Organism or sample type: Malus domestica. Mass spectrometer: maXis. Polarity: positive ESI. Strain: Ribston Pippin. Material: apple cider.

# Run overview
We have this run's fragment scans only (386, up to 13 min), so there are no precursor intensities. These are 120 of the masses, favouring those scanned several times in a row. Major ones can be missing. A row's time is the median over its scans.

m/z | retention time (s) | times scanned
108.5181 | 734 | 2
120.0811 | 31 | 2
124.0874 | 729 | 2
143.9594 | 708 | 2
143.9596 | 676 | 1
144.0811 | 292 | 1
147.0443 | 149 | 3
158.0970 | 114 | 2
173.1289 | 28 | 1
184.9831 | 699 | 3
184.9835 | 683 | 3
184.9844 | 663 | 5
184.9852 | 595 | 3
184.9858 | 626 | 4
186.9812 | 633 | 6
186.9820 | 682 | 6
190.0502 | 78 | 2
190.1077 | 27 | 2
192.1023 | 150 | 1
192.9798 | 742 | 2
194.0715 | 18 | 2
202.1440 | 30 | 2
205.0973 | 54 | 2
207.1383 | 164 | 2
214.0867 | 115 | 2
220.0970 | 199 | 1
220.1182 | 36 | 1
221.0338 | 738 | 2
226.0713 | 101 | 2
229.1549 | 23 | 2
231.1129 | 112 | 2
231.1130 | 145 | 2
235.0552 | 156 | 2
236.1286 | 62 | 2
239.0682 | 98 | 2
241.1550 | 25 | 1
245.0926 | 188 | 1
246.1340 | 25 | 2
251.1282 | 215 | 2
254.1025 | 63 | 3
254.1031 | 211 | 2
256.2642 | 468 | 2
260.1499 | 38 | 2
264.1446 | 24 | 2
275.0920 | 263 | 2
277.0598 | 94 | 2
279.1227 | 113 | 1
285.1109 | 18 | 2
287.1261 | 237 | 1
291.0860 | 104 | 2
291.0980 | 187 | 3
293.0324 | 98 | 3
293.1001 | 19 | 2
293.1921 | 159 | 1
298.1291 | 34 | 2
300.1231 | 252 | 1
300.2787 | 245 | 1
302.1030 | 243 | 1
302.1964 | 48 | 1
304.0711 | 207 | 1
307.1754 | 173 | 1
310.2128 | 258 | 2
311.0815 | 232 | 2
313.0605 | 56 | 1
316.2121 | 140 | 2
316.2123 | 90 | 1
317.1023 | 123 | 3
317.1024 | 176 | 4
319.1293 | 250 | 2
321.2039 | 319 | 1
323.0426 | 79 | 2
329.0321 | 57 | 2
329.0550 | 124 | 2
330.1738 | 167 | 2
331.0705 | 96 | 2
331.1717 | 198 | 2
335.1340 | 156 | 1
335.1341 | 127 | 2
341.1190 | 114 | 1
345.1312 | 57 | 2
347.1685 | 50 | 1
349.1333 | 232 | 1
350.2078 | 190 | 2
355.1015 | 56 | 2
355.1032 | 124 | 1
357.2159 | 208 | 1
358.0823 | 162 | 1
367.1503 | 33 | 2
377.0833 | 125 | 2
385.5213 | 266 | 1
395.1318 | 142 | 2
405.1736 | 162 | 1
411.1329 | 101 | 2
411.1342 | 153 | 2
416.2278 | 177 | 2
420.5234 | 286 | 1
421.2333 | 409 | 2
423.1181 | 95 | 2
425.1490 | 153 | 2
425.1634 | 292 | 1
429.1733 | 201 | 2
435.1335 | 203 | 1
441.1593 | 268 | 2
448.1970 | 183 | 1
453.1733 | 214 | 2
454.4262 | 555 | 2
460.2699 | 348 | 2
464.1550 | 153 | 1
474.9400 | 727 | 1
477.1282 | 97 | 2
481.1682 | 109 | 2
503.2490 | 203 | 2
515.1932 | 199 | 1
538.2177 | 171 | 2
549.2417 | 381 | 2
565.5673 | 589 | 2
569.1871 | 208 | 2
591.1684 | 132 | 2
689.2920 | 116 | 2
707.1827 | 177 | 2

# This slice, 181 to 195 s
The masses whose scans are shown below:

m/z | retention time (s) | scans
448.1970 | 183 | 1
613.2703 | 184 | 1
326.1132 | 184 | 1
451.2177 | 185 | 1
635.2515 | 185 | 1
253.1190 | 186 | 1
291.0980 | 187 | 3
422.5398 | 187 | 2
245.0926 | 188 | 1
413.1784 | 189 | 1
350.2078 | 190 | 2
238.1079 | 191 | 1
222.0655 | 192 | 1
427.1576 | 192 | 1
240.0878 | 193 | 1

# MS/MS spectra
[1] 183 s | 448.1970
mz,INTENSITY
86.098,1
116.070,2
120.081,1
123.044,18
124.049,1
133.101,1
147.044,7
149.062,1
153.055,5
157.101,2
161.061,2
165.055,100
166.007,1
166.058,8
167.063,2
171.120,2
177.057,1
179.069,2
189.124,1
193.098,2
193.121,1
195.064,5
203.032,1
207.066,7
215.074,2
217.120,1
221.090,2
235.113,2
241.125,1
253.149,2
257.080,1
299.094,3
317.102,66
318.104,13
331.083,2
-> Ion formula probably C23H30NO8+. (p = 0.53).
Assigned peaks: 317.102 = C17H17O6+; 207.066 = C11H11O4+; 165.055 = C9H9O3+; 153.055 = C8H9O3+; 147.044 = C9H7O2+; 123.044 = C7H7O2+

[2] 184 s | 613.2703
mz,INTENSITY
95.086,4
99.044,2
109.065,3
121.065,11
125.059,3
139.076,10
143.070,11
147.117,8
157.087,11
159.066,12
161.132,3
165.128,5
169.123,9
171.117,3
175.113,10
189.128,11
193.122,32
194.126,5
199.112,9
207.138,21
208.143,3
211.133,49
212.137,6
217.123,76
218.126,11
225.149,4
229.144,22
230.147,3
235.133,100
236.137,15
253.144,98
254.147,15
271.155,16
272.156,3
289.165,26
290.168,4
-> The ion is C26H45O16+. (p = 0.97).
Assigned peaks: 289.165 = C14H25O6+; 271.155 = C14H23O5+; 253.144 = C14H21O4+; 235.133 = C14H19O3+; 229.144 = C12H21O4+; 217.123 = C14H17O2+; 211.133 = C12H19O3+; 207.138 = C13H19O2+; 199.112 = C14H15O+; 193.122 = C12H17O2+; 189.128 = C13H17O+; 175.113 = C12H15O+; 169.123 = C10H17O2+; 165.128 = C11H17O+; 159.066 = C7H11O4+; 157.087 = C8H13O3+; 147.117 = C11H15+; 143.070 = C7H11O3+; 139.076 = C8H11O2+; 121.065 = C8H9O+; 95.086 = C7H11+

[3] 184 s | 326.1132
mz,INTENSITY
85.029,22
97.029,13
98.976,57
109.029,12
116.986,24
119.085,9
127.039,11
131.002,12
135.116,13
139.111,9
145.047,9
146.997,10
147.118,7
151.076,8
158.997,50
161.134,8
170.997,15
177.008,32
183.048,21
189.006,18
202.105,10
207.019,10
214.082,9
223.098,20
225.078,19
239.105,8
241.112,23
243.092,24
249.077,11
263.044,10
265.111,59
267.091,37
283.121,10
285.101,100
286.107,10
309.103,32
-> Low-mass fragments fit 119.085 C9H11+, 109.029 C6H5O2+, 97.029 C5H5O2+, 85.029 C4H5O2+.

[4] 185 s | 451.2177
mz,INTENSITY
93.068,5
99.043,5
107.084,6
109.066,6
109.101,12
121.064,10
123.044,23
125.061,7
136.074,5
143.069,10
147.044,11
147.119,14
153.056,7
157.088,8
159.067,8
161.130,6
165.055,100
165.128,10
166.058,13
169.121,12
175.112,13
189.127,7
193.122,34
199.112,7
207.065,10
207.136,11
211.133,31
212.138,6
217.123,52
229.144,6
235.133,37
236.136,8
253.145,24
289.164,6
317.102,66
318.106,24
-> [M+H]+ of C20H34O11; a weak lead is CC(CC=CCC(C)C(CC(=O)O)OC1OC(CO)C(O)C(O)C1O)C(O)CC(=O)O or something close to it. (p = 0.50).
Assigned peaks: 253.145 = C14H21O4+; 235.133 = C14H19O3+; 229.144 = C12H21O4+; 217.123 = C14H17O2+; 211.133 = C12H19O3+; 199.112 = C14H15O+; 193.122 = C12H17O2+; 189.127 = C13H17O+; 175.112 = C12H15O+; 165.128 = C11H17O+; 165.055 = C9H9O3+; 153.056 = C8H9O3+; 147.044 = C9H7O2+; 125.061 = C7H9O2+; 123.044 = C7H7O2+; 109.101 = C8H13+
Structure candidates for C20H34O11 [M+H]+, most likely first: CC(CC=CCC(C)C(CC(=O)O)OC1OC(CO)C(O)C(O)C1O)C(O)CC(=O)O: 0.36; other: 0.64

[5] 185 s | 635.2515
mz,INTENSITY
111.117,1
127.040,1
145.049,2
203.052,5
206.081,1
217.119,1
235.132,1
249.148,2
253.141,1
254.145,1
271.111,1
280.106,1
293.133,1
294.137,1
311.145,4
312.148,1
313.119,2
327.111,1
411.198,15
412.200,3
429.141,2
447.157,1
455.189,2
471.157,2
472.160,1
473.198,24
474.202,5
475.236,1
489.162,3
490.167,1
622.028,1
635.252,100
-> C26H44NaO16+; most likely C26H44O16 as [M+Na]+. No structure assigned.

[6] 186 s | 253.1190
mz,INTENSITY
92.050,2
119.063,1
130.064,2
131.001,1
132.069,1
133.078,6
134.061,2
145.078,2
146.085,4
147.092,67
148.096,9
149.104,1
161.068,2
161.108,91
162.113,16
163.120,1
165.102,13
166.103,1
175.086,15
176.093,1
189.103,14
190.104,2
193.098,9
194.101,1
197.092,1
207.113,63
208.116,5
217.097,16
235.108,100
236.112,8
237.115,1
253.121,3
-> C12H17N2O4+; most likely C12H16N2O4 as [M+H]+. No structure assigned. (p = 1.00).
Assigned peaks: 253.121 = precursor; 235.108 = C12H15N2O3+ (loss of H2O); 217.097 = C12H13N2O2+ (loss of 2 H2O); 207.113 = C11H15N2O2+ (loss of CH2O2); 193.098 = C10H13N2O2+ (loss of C2H4O2); 189.103 = C11H13N2O+ (loss of CH2O2 + H2O); 175.086 = C10H11N2O+ (loss of C2H6O3); 165.102 = C9H13N2O+ (loss of C3H4O3); 161.108 = C10H13N2+ (loss of C2H4O4); 147.092 = C9H11N2+
Structure candidates for C12H16N2O4 [M+H]+, most likely first: 3-ethyl-2,5-pyrazinedipropanoic acid, CCc1nc(CCC(=O)O)cnc1CCC(=O)O: 0.43; Cc1nc(CCC(=O)O)c(C)nc1CCC(=O)O: 0.11; O=C(O)CCCc1cnc(CCCC(=O)O)cn1 (in silico): 0.03; other: 0.43

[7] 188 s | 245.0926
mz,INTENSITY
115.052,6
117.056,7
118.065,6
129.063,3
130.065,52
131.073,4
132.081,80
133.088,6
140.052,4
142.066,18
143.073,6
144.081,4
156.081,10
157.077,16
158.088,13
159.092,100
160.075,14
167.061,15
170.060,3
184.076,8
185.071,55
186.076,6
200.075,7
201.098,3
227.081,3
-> The ion is C13H13N2O3+. (p = 0.99). Likely class: Indoles and derivatives.
Assigned peaks: 185.071 = C11H9N2O+ (loss of C2H4O2); 184.076 = C12H10NO+ (loss of CH3NO2); 167.061 = C11H7N2+ (loss of C2H6O3); 160.075 = C10H10NO+ (loss of C3H3NO2); 159.092 = C10H11N2+ (loss of C3H2O3); 157.077 = C10H9N2+ (loss of C3H4O3); 156.081 = C11H10N+ (loss of C2H3NO3); 142.066 = C10H8N+; 132.081 = C9H10N+; 130.065 = C9H8N+; 118.065 = C8H8N+; 117.056 = C5H9O3+

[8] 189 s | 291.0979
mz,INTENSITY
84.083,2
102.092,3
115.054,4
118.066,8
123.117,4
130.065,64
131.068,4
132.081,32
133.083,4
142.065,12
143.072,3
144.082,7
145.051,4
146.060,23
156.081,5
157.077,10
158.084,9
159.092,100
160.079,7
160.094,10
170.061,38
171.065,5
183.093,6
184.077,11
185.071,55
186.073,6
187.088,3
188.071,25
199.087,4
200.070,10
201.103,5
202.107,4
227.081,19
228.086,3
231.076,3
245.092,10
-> Tentatively Malonyltryptophan, O=C(O)CC(=O)NC(Cc1c[nH]c2ccccc12)C(=O)O (C14H14N2O5, [M+H]+). (p = 0.66).
Assigned peaks: 245.092 = C13H13N2O3+ (loss of CH2O2); 227.081 = C13H11N2O2+ (loss of CH2O2 + H2O); 201.103 = C12H13N2O+ (loss of C2H2O4); 200.070 = C12H10NO2+ (loss of C2H5NO3); 188.071 = C11H10NO2+; 185.071 = C11H9N2O+; 184.077 = C12H10NO+; 183.093 = C12H11N2+; 170.061 = C11H8NO+; 159.092 = C10H11N2+; 157.077 = C10H9N2+; 156.081 = C11H10N+; 146.060 = C9H8NO+; 144.082 = C10H10N+; 142.065 = C10H8N+; 132.081 = C9H10N+; 130.065 = C9H8N+; 118.066 = C8H8N+; 115.054 = C9H7+
Structure candidates for C14H14N2O5 [M+H]+, most likely first: Malonyltryptophan, O=C(O)CC(=O)NC(Cc1c[nH]c2ccccc12)C(=O)O: 0.66; other: 0.34

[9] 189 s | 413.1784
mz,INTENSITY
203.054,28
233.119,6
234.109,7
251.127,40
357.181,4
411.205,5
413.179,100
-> C18H30NaO9+; most likely C18H30O9 as [M+Na]+. No structure assigned. (p = 0.95).
Assigned peaks: 413.179 = precursor; 251.127 = C12H20NaO4+; 203.054 = C6H12NaO6+

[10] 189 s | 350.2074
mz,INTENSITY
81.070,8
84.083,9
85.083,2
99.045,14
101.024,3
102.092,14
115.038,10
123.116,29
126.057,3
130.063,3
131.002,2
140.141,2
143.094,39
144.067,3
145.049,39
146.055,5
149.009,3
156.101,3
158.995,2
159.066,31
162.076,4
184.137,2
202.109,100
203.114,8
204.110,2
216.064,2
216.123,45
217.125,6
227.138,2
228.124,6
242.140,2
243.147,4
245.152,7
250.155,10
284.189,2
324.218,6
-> C18H28N3O4+; most likely C18H27N3O4 as [M+H]+. No structure assigned. A better scan would help confirm this. (p = 0.75).
Assigned peaks: 250.155 = C13H20N3O2+; 228.124 = C11H18NO4+; 216.123 = C10H18NO4+; 202.109 = C9H16NO4+; 162.076 = C6H12NO4+; 159.066 = C7H11O4+; 145.049 = C6H9O4+; 123.116 = C9H15+; 102.092 = C5H12NO+; 99.045 = C5H7O2+; 81.070 = C6H9+

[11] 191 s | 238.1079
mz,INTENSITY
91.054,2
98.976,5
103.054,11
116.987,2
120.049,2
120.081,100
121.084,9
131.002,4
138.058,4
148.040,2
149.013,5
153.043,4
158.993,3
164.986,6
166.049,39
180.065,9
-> Tentatively N-lactoyl-phenylalanine, CC(O)C(=O)NC(Cc1ccccc1)C(=O)O (C12H15NO4, [M+H]+). This spectrum alone may not be enough to confirm it. (p = 0.58).
Assigned peaks: 120.081 = C8H10N+; 103.054 = C8H7+
Structure candidates for C12H15NO4 [M+H]+, most likely first: N-lactoyl-phenylalanine, CC(O)C(=O)NC(Cc1ccccc1)C(=O)O: 0.58; other: 0.42

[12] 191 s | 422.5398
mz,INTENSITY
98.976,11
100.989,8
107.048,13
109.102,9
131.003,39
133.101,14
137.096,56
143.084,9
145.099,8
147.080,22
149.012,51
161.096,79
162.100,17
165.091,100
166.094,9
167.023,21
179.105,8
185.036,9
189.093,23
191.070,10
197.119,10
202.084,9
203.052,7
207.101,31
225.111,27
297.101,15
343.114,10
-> Low-mass fragments fit 137.096 C9H13O+, 133.101 C10H13+, 109.102 C8H13+.

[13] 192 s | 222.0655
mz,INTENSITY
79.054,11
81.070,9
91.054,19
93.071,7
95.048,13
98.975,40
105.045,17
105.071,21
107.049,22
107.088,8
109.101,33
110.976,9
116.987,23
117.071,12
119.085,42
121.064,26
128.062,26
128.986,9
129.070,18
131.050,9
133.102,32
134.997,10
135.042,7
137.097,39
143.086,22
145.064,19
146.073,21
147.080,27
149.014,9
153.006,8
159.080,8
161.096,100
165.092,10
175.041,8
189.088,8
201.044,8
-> Low-mass fragments fit 143.086 C11H11+, 129.070 C10H9+, 119.085 C9H11+, 117.071 C9H9+, 105.045 C6H5N2+, 91.054 C7H7+, 79.054 C6H7+. Possible markers: 91.054 (benzyl or tropylium).

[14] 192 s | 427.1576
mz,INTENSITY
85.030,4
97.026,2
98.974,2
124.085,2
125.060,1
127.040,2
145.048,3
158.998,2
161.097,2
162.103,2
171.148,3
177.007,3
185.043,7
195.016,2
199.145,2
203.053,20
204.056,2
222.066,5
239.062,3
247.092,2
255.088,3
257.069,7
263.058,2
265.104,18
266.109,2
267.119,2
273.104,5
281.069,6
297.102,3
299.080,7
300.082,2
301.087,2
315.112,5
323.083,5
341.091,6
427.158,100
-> C18H28NaO10+; most likely C18H28O10 as [M+Na]+. No structure assigned.

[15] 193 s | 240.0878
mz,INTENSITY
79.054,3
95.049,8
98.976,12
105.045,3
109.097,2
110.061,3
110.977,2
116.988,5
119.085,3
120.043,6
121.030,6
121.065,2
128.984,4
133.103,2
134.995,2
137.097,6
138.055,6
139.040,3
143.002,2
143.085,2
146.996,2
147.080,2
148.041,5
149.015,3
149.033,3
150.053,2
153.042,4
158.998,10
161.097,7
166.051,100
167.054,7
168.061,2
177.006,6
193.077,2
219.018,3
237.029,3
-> Low-mass fragments fit 138.055 C7H8NO2+, 95.049 C6H7O+. Tentative formulas, best first: C11H14NO5+ 0.11.

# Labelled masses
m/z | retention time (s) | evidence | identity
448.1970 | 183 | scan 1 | tentatively C23H30NO8+
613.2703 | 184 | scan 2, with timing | probably [M+H]+ of the molecule that gives 635.2515 (C26H44O16)
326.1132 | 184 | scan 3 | not assigned
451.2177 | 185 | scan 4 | tentatively CC(CC=CCC(C)C(CC(=O)O)OC1OC(CO)C(O)C(O)C1O)C(O)CC(=O)O or an isomer, C20H34O11 [M+H]+
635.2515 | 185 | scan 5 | probably C26H44O16 [M+Na]+
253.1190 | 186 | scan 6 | probably C12H16N2O4 [M+H]+
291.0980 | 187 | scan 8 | tentatively Malonyltryptophan, C14H14N2O5 [M+H]+
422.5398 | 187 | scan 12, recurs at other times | not assigned (perhaps background, or a peak's tail)
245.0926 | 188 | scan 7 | C13H13N2O3+
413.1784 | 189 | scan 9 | probably C18H30O9 [M+Na]+
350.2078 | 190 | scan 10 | probably C18H27N3O4 [M+H]+
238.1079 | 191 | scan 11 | tentatively N-lactoyl-phenylalanine, C12H15NO4 [M+H]+
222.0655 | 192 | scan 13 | not assigned
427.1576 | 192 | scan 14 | probably C18H28O10 [M+Na]+
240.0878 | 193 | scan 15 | not assigned

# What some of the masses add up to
- At 185 s, 2 masses probably come from one molecule, C26H44O16: 635.2515 [M+Na]+ and 613.2703 [M+H]+.